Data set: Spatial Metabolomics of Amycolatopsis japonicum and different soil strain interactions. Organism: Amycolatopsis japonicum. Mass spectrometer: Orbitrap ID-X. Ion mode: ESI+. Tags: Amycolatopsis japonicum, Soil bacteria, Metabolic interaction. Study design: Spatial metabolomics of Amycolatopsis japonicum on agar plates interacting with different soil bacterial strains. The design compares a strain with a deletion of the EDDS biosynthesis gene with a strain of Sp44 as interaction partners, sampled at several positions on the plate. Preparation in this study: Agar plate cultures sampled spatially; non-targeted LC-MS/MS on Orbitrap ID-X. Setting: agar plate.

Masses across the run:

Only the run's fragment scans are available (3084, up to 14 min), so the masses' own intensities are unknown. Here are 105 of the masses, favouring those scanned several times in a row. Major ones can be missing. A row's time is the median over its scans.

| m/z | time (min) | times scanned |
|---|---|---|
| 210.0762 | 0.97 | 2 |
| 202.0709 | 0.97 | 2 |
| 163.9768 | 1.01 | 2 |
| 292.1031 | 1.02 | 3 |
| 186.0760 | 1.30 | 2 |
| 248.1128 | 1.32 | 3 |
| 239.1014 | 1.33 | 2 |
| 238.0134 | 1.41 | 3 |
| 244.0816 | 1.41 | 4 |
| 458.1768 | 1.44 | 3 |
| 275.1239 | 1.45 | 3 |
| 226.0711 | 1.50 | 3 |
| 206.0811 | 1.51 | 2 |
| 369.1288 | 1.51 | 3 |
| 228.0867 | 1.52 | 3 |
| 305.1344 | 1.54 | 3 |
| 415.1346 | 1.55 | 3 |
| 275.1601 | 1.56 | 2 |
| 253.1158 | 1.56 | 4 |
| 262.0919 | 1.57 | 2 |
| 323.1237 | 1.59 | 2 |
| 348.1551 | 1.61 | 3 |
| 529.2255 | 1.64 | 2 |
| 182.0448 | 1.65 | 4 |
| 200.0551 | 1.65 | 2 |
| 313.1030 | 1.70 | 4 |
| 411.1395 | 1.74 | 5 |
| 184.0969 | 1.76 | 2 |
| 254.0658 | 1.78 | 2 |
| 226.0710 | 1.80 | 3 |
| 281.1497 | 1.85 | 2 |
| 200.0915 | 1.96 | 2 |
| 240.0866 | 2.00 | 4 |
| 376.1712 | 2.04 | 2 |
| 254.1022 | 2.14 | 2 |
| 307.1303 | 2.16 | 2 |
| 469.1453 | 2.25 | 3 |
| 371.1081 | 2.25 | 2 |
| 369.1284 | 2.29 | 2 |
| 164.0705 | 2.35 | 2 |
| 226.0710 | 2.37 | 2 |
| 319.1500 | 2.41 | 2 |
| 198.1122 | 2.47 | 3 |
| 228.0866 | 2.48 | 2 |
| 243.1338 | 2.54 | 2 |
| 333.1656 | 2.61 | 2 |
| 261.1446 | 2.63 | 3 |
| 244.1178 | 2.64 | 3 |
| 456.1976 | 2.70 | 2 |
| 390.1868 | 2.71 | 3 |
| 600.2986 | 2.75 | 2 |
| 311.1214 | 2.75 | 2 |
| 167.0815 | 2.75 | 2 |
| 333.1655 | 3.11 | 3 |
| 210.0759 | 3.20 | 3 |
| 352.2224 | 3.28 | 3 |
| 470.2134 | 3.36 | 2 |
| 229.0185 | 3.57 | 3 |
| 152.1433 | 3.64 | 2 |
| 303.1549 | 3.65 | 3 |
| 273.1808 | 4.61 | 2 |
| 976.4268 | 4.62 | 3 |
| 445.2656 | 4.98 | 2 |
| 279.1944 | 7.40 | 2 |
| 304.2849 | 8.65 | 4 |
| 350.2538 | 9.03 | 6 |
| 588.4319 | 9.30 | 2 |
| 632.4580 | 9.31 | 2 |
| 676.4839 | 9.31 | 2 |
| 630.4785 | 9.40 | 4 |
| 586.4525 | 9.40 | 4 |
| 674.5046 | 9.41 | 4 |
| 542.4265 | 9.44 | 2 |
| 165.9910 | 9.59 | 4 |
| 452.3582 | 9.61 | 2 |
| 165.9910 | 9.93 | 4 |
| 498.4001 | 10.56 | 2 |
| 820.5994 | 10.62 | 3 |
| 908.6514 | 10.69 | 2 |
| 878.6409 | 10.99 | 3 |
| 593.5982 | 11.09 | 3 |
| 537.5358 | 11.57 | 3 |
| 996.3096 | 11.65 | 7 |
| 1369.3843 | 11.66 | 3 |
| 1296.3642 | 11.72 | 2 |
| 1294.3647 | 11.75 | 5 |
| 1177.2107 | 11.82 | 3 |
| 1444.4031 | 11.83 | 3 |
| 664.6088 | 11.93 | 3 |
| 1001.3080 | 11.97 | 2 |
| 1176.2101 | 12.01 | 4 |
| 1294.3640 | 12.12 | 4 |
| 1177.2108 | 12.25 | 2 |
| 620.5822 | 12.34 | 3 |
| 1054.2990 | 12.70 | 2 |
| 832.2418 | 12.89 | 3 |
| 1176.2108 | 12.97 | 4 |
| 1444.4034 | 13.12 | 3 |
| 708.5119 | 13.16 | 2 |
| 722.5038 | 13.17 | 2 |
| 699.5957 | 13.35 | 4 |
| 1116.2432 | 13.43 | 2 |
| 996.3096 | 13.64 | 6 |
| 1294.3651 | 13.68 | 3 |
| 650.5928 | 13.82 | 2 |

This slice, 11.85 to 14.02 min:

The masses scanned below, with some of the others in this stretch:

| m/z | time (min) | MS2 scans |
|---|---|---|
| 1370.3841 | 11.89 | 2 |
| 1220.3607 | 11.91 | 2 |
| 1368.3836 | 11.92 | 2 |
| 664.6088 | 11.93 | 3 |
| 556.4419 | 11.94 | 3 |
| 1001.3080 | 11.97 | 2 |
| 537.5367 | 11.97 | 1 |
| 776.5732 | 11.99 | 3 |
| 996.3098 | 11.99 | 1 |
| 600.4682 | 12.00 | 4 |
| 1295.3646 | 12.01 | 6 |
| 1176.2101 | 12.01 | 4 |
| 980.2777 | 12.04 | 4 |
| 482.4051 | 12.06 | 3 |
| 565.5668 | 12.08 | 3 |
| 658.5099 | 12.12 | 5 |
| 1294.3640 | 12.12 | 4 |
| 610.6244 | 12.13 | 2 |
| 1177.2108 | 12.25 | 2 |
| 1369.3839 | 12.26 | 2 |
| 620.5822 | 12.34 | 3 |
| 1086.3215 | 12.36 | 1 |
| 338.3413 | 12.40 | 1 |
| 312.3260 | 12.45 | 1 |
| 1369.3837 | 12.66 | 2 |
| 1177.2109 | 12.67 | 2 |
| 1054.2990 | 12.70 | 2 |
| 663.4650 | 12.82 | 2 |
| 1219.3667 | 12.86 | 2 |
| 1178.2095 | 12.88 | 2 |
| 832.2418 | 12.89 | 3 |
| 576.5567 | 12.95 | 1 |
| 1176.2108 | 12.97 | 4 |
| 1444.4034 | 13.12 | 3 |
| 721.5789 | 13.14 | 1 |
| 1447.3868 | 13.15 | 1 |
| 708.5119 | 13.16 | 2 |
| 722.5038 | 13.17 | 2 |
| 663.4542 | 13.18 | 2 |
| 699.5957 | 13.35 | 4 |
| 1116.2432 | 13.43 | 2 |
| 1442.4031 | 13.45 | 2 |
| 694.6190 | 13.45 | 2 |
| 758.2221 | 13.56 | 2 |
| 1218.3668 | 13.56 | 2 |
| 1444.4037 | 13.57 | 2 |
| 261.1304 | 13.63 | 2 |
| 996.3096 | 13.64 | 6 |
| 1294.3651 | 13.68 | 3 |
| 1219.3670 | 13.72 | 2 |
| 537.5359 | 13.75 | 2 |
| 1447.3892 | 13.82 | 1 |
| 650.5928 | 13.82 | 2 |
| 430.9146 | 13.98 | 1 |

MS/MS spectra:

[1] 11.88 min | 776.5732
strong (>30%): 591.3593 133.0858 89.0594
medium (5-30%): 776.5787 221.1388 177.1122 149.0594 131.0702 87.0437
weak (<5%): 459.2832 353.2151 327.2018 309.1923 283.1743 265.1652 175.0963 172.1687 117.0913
Ion formula probably C38H82NO14+. Estimated probability 0.50. Class: Organooxygen compounds.
Assigned peaks: 87.0437 C4H7O2+ | 89.0594 C4H9O2+ | 131.0702 C6H11O3+ | 133.0858 C6H13O3+ | 149.0594 C9H9O2+ | 175.0963 C8H15O4+ | 177.1122 C8H17O4+ | 221.1388 C10H21O5+ | 591.3593 C26H55O14+ | 776.5787 C38H82NO14+ precursor
Ranked candidates for C38H78O14 [M+NH4]+: CCCCCCCCCCCCOCCOCCOCCOCCOCCOCCOCCOCCOCCOCCOCCOCCOCCO, p=0.42 | other, p=0.58

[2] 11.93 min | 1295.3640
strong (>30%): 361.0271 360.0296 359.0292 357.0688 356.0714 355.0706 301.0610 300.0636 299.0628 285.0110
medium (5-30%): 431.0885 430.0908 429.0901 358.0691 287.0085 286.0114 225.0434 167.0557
Likely siloxane background ion. Estimated probability 0.95.

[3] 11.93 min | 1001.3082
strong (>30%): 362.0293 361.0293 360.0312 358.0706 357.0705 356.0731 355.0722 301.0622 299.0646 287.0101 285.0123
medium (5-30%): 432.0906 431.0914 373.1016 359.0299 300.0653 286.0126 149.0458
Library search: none. No formula scored well. Fragments with one fitting formula: 149.0458 C6H5N4O+.

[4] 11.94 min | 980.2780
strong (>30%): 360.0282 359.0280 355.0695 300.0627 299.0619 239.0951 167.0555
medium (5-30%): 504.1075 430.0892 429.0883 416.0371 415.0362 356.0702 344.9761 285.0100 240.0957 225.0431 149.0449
Likely siloxane background ion. Estimated probability 0.95.

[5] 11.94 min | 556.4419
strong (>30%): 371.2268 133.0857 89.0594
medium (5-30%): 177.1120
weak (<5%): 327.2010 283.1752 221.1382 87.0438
Likely Octaethylene glycol monododecyl ether, CCCCCCCCCCCCOCCOCCOCCOCCOCCOCCOCCOCCO or a close isomer (C28H58O9, [M+NH4]+). Estimated probability 0.75. Class: Organooxygen compounds.
Assigned peaks: 87.0438 C4H7O2+ | 89.0594 C4H9O2+ | 133.0857 C6H13O3+ | 177.1120 C8H17O4+ | 371.2268 C16H35O9+

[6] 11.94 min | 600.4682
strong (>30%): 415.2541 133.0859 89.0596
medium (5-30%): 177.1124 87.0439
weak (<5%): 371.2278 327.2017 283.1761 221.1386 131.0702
Likely Polidocanol, CCCCCCCCCCCCOCCOCCOCCOCCOCCOCCOCCOCCOCCO or a close isomer (C30H62O10, [M+NH4]+). Estimated probability 0.86. Class: Organooxygen compounds.
Assigned peaks: 87.0439 C4H7O2+ | 89.0596 C4H9O2+ | 133.0859 C6H13O3+ | 177.1124 C8H17O4+ | 415.2541 C18H39O10+

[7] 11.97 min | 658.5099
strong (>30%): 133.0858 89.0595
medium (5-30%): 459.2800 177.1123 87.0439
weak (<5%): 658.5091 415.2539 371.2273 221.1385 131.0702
C33H72NO11+; most likely C33H68O11 as [M+NH4]+. No structure assigned. Estimated probability 0.78. Class: Organooxygen compounds.
Assigned peaks: 87.0439 C4H7O2+ | 89.0595 C4H9O2+ | 133.0858 C6H13O3+ | 177.1123 C8H17O4+ | 459.2800 C20H43O11+ | 658.5091 C33H72NO11+ precursor
Ranked candidates for C33H68O11 [M+NH4]+: C13-Alcohol-10-ethoxylate, CCCCCCCCCCCCCOCCOCCOCCOCCOCCOCCOCCOCCOCCOCCO, p=0.23 | CCCCCCCCCCCC(C)OCCOCCOCCOCCOCCOCCOCCOCCOCCOCCO, p=0.20 | CC(C)CCCCCCCCCCOCCOCCOCCOCCOCCOCCOCCOCCOCCOCCO, p=0.05 | other, p=0.52

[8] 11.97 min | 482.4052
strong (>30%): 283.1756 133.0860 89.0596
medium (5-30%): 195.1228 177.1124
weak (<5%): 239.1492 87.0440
C25H56NO7+; most likely C25H52O7 as [M+NH4]+. No structure assigned. Estimated probability 0.89. Class: Organooxygen compounds.
Assigned peaks: 195.1228 C8H19O5+ | 239.1492 C10H23O6+ | 283.1756 C12H27O7+
Ranked candidates for C25H52O7 [M+NH4]+: CCCCCCCCCCCCCOCCOCCOCCOCCOCCOCCO, p=0.27 | CCCCCCCCCCCC(C)OCCOCCOCCOCCOCCOCCO (in silico), p=0.08 | other, p=0.65

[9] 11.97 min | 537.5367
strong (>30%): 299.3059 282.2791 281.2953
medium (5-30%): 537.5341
Likely N-[2-(hexadecanoylamino)ethyl]hexadecanamide, CCCCCCCCCCCCCCCC(=O)NCCNC(=O)CCCCCCCCCCCCCCC or a close isomer (C34H68N2O2, [M+H]+). Estimated probability 0.73. Class: Fatty Acyls.
Assigned peaks: 281.2953 C18H37N2+ | 282.2791 C18H36NO+ | 299.3059 C18H39N2O+ | 537.5341 C34H69N2O2+ precursor

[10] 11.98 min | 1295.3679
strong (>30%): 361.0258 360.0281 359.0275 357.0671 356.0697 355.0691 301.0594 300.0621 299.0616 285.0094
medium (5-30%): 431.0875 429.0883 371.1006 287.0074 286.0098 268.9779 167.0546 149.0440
Likely siloxane background ion. Estimated probability 0.95.

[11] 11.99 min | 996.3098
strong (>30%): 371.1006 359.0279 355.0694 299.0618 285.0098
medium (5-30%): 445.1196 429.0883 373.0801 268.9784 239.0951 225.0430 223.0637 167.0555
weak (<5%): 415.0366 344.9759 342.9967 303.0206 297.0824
Likely siloxane background ion. Estimated probability 0.95.

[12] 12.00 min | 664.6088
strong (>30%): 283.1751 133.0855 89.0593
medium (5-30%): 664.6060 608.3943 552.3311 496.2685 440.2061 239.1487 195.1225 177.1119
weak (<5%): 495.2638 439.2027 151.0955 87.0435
Ion formula probably C38H82NO7+. Estimated probability 0.63.
Assigned peaks: 195.1225 C8H19O5+ | 239.1487 C10H23O6+ | 283.1751 C12H27O7+ | 664.6060 C38H82NO7+ precursor
Ranked candidates for C38H78O7 [M+NH4]+: CCCCCCCCCCCCCOCCOCCOCCOCCOCCOCCOCCCCCCCCCCCCC, p=0.13 | CCCCCCCCCCCCCCCCCCCCCCCCCCOCCOCCOCCOCCOCCOCCO (in silico), p=0.06 | other, p=0.81

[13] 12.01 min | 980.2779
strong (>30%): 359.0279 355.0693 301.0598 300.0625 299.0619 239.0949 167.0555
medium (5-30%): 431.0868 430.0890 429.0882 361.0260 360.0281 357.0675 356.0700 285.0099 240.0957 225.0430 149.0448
Likely siloxane background ion. Estimated probability 0.95.

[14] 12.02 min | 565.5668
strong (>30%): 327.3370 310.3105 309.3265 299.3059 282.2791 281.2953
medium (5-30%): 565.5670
Tentatively N-[2-(hexadecanoylamino)ethyl]octadecanamide, CCCCCCCCCCCCCCCCCC(=O)NCCNC(=O)CCCCCCCCCCCCCCC or a related isomer (C36H72N2O2, [M+H]+). Estimated probability 0.65. Class: Fatty Acyls.
Assigned peaks: 281.2953 C18H37N2+ | 282.2791 C18H36NO+ | 299.3059 C18H39N2O+ | 309.3265 C20H41N2+ | 310.3105 C20H40NO+ | 327.3370 C20H43N2O+ | 565.5670 C36H73N2O2+ precursor

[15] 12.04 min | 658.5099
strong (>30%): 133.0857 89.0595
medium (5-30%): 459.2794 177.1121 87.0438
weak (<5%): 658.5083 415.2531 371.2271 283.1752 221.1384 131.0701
C33H72NO11+; most likely C33H68O11 as [M+NH4]+. No structure assigned. Estimated probability 0.78. Class: Organooxygen compounds.
Assigned peaks: 87.0438 C4H7O2+ | 89.0595 C4H9O2+ | 133.0857 C6H13O3+ | 177.1121 C8H17O4+ | 459.2794 C20H43O11+ | 658.5083 C33H72NO11+ precursor
Ranked candidates for C33H68O11 [M+NH4]+: C13-Alcohol-10-ethoxylate, CCCCCCCCCCCCCOCCOCCOCCOCCOCCOCCOCCOCCOCCOCCO, p=0.23 | CCCCCCCCCCCC(C)OCCOCCOCCOCCOCCOCCOCCOCCOCCOCCO, p=0.20 | CC(C)CCCCCCCCCCOCCOCCOCCOCCOCCOCCOCCOCCOCCOCCO, p=0.05 | other, p=0.52

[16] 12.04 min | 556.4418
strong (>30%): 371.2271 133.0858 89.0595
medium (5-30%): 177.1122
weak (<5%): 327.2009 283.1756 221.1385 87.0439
Likely Octaethylene glycol monododecyl ether, CCCCCCCCCCCCOCCOCCOCCOCCOCCOCCOCCOCCO or a close isomer (C28H58O9, [M+NH4]+). Estimated probability 0.71. Class: Organooxygen compounds.
Assigned peaks: 87.0439 C4H7O2+ | 89.0595 C4H9O2+ | 133.0858 C6H13O3+ | 177.1122 C8H17O4+ | 283.1756 C12H27O7+ | 371.2271 C16H35O9+

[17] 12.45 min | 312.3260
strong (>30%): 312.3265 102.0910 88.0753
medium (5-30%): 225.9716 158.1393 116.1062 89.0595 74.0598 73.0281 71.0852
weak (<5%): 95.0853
C20H42NO+; most likely C20H41NO as [M+H]+. No structure assigned. Estimated probability 0.97.
Assigned peaks: 71.0852 C5H11+ | 74.0598 C3H8NO+ | 88.0753 C4H10NO+ | 95.0853 C7H11+ | 102.0910 C5H12NO+ | 116.1062 C6H14NO+ | 312.3265 C20H42NO+ precursor
Ranked candidates for C20H41NO [M+H]+: Icosanamide, CCCCCCCCCCCCCCCCCCCC(N)=O, p=0.46 | other, p=0.54

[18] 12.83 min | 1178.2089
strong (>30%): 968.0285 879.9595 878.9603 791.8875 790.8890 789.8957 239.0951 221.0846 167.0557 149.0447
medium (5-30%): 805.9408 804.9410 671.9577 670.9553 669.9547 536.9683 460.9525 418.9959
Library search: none. No formula scored well. Fragments with one fitting formula: 167.0557 C6H7N4O2+, 149.0447 C5H9O5+.

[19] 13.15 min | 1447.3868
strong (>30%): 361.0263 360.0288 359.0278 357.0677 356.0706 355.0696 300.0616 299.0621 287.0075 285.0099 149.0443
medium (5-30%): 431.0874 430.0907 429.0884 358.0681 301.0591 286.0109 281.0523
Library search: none. No formula scored well. Fragments with one fitting formula: 149.0443 C5H9O5+.

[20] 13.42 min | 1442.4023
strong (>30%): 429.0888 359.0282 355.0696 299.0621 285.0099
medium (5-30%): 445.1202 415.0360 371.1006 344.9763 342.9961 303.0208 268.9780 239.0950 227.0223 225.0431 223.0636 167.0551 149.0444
Likely siloxane background ion. Estimated probability 0.95.

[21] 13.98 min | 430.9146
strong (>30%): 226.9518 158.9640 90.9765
Likely salt cluster ion. Estimated probability 0.84.

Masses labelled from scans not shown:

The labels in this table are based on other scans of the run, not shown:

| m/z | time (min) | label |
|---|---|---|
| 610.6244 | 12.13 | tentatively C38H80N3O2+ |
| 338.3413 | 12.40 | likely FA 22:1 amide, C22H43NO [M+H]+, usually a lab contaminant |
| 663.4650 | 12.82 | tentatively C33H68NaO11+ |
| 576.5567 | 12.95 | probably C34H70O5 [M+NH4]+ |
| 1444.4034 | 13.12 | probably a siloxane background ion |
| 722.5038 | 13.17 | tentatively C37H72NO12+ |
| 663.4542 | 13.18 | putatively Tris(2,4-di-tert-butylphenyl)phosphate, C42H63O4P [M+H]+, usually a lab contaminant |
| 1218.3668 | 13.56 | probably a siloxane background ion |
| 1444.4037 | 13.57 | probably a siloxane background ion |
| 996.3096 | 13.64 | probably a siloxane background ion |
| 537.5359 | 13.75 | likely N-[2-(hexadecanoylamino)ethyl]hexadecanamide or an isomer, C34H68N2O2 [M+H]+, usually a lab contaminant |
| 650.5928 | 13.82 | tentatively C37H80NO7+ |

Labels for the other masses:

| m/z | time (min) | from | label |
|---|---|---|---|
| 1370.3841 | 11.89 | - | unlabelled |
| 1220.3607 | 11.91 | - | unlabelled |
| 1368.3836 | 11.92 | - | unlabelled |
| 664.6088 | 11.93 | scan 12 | tentatively C38H82NO7+ |
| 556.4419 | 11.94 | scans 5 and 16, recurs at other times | likely Octaethylene glycol monododecyl ether or an isomer, C28H58O9 [M+NH4]+, usually a lab contaminant (perhaps background, or a peak's tail) |
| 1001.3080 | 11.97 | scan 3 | unlabelled |
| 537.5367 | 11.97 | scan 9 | likely N-[2-(hexadecanoylamino)ethyl]hexadecanamide or an isomer, C34H68N2O2 [M+H]+, usually a lab contaminant |
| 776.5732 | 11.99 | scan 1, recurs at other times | tentatively C38H82NO14+ (perhaps background, or a peak's tail) |
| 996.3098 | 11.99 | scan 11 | probably a siloxane background ion |
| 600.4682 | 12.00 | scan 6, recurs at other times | likely Polidocanol or an isomer, C30H62O10 [M+NH4]+, usually a lab contaminant (perhaps background, or a peak's tail) |
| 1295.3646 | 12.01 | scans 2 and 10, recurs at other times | probably a siloxane background ion (perhaps background, or a peak's tail) |
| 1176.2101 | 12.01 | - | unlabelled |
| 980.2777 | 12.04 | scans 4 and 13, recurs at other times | probably a siloxane background ion (perhaps background, or a peak's tail) |
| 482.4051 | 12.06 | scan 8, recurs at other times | probably C25H52O7 [M+NH4]+ (perhaps background, or a peak's tail) |
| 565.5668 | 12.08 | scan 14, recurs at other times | tentatively N-[2-(hexadecanoylamino)ethyl]octadecanamide or an isomer, C36H72N2O2 [M+H]+, usually a lab contaminant (perhaps background, or a peak's tail) |
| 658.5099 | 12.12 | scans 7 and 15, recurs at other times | probably C33H68O11 [M+NH4]+ (perhaps background, or a peak's tail) |
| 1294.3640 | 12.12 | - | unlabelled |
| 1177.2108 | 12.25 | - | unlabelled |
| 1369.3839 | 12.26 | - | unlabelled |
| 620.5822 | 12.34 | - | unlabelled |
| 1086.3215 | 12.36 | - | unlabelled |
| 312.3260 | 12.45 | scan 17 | probably C20H41NO [M+H]+ |
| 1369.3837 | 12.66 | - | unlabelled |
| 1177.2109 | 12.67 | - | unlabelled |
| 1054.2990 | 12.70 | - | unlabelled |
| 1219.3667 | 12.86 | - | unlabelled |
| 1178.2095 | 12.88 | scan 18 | unlabelled |
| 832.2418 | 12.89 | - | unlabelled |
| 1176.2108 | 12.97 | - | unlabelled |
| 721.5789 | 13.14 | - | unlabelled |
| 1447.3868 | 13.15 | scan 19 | unlabelled |
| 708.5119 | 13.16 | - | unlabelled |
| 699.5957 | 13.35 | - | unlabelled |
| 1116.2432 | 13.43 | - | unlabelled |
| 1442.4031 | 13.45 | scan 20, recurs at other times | probably a siloxane background ion (perhaps background, or a peak's tail) |
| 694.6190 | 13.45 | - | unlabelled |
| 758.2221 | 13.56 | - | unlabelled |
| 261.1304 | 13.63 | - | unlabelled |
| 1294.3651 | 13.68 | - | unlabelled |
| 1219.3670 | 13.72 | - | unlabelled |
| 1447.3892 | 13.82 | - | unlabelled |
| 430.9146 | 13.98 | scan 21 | probably a salt cluster ion |